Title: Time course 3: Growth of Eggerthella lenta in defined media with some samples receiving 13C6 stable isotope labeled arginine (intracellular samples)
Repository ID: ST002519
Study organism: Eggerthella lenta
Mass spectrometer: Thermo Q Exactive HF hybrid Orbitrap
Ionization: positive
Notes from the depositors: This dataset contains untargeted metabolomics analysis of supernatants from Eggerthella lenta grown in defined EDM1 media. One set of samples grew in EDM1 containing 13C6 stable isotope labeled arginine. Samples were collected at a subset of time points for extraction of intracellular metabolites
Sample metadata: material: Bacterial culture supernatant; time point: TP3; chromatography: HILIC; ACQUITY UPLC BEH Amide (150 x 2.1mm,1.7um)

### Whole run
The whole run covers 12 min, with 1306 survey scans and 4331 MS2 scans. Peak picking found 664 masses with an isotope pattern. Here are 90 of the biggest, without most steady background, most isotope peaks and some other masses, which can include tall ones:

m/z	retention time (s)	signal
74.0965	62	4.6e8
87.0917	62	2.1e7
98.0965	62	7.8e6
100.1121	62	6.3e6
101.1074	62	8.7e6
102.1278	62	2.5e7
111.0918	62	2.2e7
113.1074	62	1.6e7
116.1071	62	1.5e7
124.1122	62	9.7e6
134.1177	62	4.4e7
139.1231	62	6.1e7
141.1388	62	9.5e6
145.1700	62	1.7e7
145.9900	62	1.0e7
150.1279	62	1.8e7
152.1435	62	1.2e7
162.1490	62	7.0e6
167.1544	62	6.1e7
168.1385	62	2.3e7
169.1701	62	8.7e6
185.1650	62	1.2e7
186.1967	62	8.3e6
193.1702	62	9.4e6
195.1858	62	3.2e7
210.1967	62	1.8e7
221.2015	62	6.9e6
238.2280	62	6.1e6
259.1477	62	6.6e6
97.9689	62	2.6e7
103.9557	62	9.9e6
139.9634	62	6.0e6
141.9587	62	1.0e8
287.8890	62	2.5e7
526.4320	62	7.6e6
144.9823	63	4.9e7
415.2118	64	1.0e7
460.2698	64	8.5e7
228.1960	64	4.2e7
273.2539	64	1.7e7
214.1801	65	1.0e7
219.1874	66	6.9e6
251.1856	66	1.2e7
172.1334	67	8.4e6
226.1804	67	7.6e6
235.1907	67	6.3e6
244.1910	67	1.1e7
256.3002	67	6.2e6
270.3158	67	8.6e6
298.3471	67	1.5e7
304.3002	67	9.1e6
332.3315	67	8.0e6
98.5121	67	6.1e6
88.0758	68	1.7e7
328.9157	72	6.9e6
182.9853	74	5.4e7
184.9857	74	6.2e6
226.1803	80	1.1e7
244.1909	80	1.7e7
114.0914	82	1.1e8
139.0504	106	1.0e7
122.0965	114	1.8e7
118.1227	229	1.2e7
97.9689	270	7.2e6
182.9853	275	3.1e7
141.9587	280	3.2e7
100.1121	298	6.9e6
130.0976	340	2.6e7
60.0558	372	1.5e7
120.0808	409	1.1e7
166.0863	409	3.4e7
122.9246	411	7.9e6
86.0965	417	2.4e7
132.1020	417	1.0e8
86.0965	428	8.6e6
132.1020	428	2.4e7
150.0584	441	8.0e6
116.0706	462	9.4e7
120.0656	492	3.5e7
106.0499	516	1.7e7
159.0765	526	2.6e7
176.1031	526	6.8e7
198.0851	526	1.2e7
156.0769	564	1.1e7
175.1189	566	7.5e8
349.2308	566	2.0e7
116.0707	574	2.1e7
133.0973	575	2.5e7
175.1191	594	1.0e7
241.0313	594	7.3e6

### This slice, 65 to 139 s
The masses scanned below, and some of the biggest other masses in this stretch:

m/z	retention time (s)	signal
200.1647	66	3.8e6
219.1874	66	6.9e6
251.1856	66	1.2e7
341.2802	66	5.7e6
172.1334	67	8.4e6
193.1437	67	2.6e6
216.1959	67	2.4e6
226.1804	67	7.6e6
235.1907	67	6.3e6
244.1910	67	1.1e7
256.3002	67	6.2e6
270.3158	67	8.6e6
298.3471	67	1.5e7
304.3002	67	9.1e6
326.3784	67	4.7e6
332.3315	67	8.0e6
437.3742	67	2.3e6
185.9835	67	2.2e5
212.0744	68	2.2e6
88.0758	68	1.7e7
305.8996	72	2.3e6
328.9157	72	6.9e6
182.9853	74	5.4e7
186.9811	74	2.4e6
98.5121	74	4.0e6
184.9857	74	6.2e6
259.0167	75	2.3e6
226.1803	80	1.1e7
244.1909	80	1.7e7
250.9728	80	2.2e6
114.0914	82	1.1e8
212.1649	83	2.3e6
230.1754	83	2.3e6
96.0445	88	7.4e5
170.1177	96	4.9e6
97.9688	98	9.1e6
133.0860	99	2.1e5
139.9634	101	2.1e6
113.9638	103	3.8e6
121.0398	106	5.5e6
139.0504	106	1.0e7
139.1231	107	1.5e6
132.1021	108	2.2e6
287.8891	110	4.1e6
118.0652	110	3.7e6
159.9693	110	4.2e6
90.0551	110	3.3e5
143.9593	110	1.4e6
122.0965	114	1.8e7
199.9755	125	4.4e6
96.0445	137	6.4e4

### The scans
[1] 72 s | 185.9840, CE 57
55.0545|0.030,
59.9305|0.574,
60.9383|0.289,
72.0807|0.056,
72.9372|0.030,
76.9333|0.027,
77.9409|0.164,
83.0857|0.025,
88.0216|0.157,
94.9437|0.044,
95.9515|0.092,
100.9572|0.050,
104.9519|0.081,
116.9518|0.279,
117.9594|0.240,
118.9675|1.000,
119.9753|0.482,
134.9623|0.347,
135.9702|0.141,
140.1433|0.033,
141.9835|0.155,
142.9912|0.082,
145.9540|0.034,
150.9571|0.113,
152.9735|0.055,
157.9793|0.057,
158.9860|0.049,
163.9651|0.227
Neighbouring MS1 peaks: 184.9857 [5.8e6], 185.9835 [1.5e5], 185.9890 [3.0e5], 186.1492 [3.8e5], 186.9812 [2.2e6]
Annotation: Reads as inorganic or metal-containing ion. The spectrum may be mixed.

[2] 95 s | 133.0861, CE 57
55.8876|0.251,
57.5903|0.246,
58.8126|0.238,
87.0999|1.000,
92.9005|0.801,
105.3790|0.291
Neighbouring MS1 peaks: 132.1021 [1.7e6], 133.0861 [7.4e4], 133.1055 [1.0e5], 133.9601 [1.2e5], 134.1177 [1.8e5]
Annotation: Best ion formula, uncertain: C6H13O3+. A better scan would help confirm this. Some main peaks are unassigned, so the spectrum may be mixed. The spectrum may be mixed.

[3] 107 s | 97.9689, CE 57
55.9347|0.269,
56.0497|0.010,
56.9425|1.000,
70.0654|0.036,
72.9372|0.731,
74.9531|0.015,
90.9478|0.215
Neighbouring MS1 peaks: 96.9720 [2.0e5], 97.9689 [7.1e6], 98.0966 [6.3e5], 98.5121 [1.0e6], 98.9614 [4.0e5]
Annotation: Reads as inorganic or metal-containing ion.

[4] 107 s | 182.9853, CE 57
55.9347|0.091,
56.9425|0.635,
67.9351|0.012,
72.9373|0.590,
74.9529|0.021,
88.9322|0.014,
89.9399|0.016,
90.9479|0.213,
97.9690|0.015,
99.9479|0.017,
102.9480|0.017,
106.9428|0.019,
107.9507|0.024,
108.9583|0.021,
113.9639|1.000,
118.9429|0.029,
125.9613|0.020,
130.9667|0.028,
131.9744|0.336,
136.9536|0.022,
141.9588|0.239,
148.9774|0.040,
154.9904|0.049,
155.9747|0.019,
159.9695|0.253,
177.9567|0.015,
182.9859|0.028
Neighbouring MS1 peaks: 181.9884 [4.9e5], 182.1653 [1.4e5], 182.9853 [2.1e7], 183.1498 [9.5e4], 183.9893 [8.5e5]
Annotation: Reads as inorganic or metal-containing ion.

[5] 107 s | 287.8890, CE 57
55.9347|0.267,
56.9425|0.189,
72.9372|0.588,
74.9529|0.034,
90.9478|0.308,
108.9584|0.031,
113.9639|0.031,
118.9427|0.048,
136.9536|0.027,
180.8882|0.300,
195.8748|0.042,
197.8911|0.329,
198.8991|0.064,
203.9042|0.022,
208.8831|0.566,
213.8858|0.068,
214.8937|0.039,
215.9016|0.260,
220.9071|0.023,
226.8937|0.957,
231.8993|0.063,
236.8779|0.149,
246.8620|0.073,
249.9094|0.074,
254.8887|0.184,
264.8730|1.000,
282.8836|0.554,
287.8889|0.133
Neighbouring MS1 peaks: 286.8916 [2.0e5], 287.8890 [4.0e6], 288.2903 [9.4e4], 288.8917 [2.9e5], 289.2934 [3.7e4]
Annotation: Reads as inorganic or metal-containing ion.

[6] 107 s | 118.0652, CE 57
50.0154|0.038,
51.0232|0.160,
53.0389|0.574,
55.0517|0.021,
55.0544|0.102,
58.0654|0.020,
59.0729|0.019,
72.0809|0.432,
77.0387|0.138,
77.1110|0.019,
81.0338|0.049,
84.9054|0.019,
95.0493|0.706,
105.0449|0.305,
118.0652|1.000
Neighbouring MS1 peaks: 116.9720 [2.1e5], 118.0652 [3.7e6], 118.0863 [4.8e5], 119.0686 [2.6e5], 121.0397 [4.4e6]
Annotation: The ion is C8H8N+.

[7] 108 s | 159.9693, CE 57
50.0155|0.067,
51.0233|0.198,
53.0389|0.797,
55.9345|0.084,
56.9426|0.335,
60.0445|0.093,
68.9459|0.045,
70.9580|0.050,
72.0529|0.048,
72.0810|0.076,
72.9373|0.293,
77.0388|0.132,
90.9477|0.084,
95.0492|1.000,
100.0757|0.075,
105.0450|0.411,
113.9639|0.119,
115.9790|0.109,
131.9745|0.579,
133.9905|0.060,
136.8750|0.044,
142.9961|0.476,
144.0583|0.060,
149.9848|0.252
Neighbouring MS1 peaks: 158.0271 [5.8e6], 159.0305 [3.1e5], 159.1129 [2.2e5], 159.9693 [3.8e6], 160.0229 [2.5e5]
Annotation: Mass differences fit CO to 131.9745, CO2 to 115.9790, CH2O2 to 113.9639.

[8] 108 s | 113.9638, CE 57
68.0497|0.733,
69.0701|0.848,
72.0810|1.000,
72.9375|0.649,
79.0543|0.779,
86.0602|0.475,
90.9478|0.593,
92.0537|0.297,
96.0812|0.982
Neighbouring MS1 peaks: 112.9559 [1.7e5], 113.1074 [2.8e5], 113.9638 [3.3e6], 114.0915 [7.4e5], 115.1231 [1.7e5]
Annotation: Probably not a sample metabolite as such: iron adduct ion, FeC2H4NO+.

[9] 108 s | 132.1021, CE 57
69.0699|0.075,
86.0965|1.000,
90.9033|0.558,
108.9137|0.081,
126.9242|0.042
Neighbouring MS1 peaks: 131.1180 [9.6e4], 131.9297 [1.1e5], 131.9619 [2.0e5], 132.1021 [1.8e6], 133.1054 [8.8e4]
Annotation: Tentatively Leucine, CC(C)CC(N)C(=O)O or a related isomer (C6H13NO2, [M+H]+). Likely class: Carboxylic acids and derivatives.
Assigned peaks: 69.0699: C5H9+ (CH5NO2 lost); 86.0965: C5H12N+ (CH2O2 lost)

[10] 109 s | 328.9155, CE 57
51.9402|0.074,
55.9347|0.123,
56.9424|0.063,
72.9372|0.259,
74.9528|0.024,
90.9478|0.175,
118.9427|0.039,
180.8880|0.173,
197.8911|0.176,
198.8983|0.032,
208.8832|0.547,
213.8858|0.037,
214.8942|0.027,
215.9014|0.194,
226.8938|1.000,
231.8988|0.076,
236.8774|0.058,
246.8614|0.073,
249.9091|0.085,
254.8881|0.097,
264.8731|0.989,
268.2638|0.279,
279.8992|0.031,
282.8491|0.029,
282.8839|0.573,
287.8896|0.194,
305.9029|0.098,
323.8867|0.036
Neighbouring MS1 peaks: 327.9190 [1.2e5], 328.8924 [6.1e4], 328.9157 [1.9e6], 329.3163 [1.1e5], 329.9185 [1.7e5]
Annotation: Reads as inorganic or metal-containing ion.

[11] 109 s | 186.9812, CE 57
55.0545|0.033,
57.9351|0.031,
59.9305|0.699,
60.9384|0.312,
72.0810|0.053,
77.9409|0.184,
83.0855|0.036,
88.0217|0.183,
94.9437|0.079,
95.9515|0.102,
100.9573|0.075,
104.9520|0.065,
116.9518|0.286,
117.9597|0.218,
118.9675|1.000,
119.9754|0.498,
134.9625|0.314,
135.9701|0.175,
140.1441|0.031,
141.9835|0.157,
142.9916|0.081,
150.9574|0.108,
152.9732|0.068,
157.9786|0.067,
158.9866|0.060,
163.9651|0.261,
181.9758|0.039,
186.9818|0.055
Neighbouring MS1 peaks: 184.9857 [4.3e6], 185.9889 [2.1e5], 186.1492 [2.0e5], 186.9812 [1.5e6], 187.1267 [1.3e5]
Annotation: Reads as inorganic or metal-containing ion.

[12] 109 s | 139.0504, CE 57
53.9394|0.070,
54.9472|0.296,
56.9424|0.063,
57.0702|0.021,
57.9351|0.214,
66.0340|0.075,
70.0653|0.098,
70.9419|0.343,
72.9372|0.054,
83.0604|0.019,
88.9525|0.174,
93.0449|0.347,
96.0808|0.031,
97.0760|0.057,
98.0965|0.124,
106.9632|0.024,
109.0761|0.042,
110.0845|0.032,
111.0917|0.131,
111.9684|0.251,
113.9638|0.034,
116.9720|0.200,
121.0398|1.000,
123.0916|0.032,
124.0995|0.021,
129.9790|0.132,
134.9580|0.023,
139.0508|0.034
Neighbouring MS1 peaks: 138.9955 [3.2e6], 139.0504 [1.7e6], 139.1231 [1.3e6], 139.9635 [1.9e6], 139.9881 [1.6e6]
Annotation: C6H7N2O2+; most likely C6H6N2O2 as [M+H]+. No structure assigned. The spectrum may be mixed.

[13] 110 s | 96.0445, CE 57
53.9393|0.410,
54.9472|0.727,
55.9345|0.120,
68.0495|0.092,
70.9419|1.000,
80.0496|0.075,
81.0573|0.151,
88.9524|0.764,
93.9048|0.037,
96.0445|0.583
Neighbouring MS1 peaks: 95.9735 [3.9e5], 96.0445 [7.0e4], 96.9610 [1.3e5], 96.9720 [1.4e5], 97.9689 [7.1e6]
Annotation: Best ion formula, uncertain: C5H6NO+. Possibly formed in the source. Some main peaks are unassigned, so the spectrum may be mixed. The spectrum may be mixed.

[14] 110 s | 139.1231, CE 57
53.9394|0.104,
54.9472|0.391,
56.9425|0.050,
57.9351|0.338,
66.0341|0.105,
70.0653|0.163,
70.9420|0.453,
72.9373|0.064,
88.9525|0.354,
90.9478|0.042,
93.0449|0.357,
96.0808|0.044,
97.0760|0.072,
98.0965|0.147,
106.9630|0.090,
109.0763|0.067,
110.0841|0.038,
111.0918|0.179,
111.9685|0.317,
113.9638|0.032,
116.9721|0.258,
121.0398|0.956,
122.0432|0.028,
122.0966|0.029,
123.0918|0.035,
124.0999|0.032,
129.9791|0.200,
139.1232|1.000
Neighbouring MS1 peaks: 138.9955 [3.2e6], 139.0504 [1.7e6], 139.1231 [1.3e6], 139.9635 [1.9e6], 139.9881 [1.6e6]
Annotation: Best ion formula, uncertain: C8H15N2+. A better scan would help confirm this. Some main peaks are unassigned, so the spectrum may be mixed. The spectrum may be mixed.

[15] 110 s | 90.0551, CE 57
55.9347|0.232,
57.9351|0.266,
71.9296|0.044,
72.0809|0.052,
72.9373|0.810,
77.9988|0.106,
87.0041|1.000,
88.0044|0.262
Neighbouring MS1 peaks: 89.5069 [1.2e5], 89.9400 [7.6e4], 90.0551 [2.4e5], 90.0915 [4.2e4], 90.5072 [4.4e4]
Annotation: The ion is C3H8NO2+. Some main peaks are unassigned, so the spectrum may be mixed. The spectrum may be mixed.

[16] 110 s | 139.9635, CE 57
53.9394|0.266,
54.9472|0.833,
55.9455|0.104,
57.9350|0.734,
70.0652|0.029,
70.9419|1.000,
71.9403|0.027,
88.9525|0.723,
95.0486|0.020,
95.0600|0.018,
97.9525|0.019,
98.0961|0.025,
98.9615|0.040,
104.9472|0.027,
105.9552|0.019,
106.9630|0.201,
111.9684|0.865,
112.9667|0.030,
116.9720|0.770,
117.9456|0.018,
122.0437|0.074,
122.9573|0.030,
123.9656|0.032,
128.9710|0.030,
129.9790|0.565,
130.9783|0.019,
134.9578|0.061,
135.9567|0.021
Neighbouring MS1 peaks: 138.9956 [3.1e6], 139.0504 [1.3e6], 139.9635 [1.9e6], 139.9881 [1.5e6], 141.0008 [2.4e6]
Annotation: Reads as inorganic or metal-containing ion.

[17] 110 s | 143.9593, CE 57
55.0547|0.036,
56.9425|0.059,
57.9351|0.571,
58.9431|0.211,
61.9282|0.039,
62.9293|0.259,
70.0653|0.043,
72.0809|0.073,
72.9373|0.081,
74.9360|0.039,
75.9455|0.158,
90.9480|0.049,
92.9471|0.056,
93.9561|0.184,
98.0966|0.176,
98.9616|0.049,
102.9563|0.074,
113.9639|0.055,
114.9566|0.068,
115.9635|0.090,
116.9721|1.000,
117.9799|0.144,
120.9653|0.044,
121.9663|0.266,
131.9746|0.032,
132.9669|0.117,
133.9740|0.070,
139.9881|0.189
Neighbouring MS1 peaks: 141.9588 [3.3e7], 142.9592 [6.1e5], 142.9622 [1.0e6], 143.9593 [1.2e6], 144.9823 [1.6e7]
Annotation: Reads as inorganic or metal-containing ion.

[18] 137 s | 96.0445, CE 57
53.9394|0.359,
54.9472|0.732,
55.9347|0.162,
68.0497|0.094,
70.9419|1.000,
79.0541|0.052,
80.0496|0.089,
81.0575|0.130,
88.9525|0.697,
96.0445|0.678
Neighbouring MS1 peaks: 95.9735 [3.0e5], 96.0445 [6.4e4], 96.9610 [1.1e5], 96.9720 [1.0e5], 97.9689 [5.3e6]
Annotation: Best ion formula, uncertain: C5H6NO+. This ion alone may not settle the call. Some main peaks are unassigned, so the spectrum may be mixed. The spectrum may be mixed.

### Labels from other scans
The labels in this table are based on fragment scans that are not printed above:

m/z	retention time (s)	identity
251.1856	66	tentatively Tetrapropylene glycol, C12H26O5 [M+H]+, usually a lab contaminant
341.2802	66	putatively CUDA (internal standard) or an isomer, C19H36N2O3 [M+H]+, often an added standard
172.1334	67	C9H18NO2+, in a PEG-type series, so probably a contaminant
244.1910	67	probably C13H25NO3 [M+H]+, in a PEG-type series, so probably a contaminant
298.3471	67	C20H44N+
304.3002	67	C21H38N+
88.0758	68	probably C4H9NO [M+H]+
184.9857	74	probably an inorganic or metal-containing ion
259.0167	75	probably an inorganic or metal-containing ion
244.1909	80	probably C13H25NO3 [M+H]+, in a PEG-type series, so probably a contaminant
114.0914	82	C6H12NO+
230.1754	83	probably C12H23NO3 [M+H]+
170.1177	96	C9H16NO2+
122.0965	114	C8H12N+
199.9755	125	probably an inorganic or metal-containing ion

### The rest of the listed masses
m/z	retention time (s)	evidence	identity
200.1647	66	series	probably a PEG-type polymer or detergent, in a series 44.026 Da apart in neutral mass
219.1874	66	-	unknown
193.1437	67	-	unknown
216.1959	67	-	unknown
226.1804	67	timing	probably [M+H-H2O]+ of the molecule that gives 244.1910 (C13H25NO3), in a PEG-type series, so probably a contaminant
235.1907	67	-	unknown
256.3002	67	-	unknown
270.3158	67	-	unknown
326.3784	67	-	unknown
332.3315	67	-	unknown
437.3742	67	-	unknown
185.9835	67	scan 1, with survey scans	probably an isotope peak of 184.9857
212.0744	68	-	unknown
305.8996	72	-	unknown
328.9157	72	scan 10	probably an inorganic or metal-containing ion
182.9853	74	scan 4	probably an inorganic or metal-containing ion
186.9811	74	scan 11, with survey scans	probably an isotope peak of 184.9857
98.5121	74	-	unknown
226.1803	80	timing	probably [M+H-H2O]+ of the molecule that gives 244.1909 (C13H25NO3), in a PEG-type series, so probably a contaminant
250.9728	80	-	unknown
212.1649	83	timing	probably [M+H-H2O]+ of the molecule that gives 230.1754 (C12H23NO3)
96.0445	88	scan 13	tentatively C5H6NO+ (the spectrum may be mixed)
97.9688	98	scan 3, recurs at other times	probably an inorganic or metal-containing ion (perhaps background, or a peak's tail)
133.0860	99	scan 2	tentatively C6H13O3+ (the spectrum may be mixed)
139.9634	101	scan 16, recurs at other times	probably an inorganic or metal-containing ion (perhaps background, or a peak's tail)
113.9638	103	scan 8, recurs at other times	probably an iron adduct ion (perhaps background, or a peak's tail)
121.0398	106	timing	probably [M+H-H2O]+ of the molecule that gives 139.0504 (C6H6N2O2)
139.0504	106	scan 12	probably C6H6N2O2 [M+H]+ (the spectrum may be mixed)
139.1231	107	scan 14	tentatively C8H15N2+ (the spectrum may be mixed)
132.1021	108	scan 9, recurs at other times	tentatively Leucine or an isomer, C6H13NO2 [M+H]+ (perhaps background, or a peak's tail)
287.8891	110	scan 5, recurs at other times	probably an inorganic or metal-containing ion (perhaps background, or a peak's tail)
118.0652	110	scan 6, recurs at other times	probably C8H8N+ (perhaps background, or a peak's tail)
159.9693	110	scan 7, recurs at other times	unknown (perhaps background, or a peak's tail)
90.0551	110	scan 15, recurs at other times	probably C3H8NO2+ (the spectrum may be mixed) (perhaps background, or a peak's tail)
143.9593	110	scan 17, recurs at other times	probably an inorganic or metal-containing ion (perhaps background, or a peak's tail)
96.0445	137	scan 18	tentatively C5H6NO+ (the spectrum may be mixed)

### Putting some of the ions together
- At 67 s, 2 masses probably come from one molecule, C13H25NO3, in a PEG-type series, so probably a contaminant: 244.1910 [M+H]+ and 226.1804 [M+H-H2O]+.
- At 80 s, 2 masses probably come from one molecule, C13H25NO3, in a PEG-type series, so probably a contaminant: 244.1909 [M+H]+ and 226.1803 [M+H-H2O]+.
- At 83 s, 2 masses probably come from one molecule, C12H23NO3: 230.1754 [M+H]+ and 212.1649 [M+H-H2O]+.
- At 106 s, 2 masses probably come from one molecule, C6H6N2O2: 139.0504 [M+H]+ and 121.0398 [M+H-H2O]+.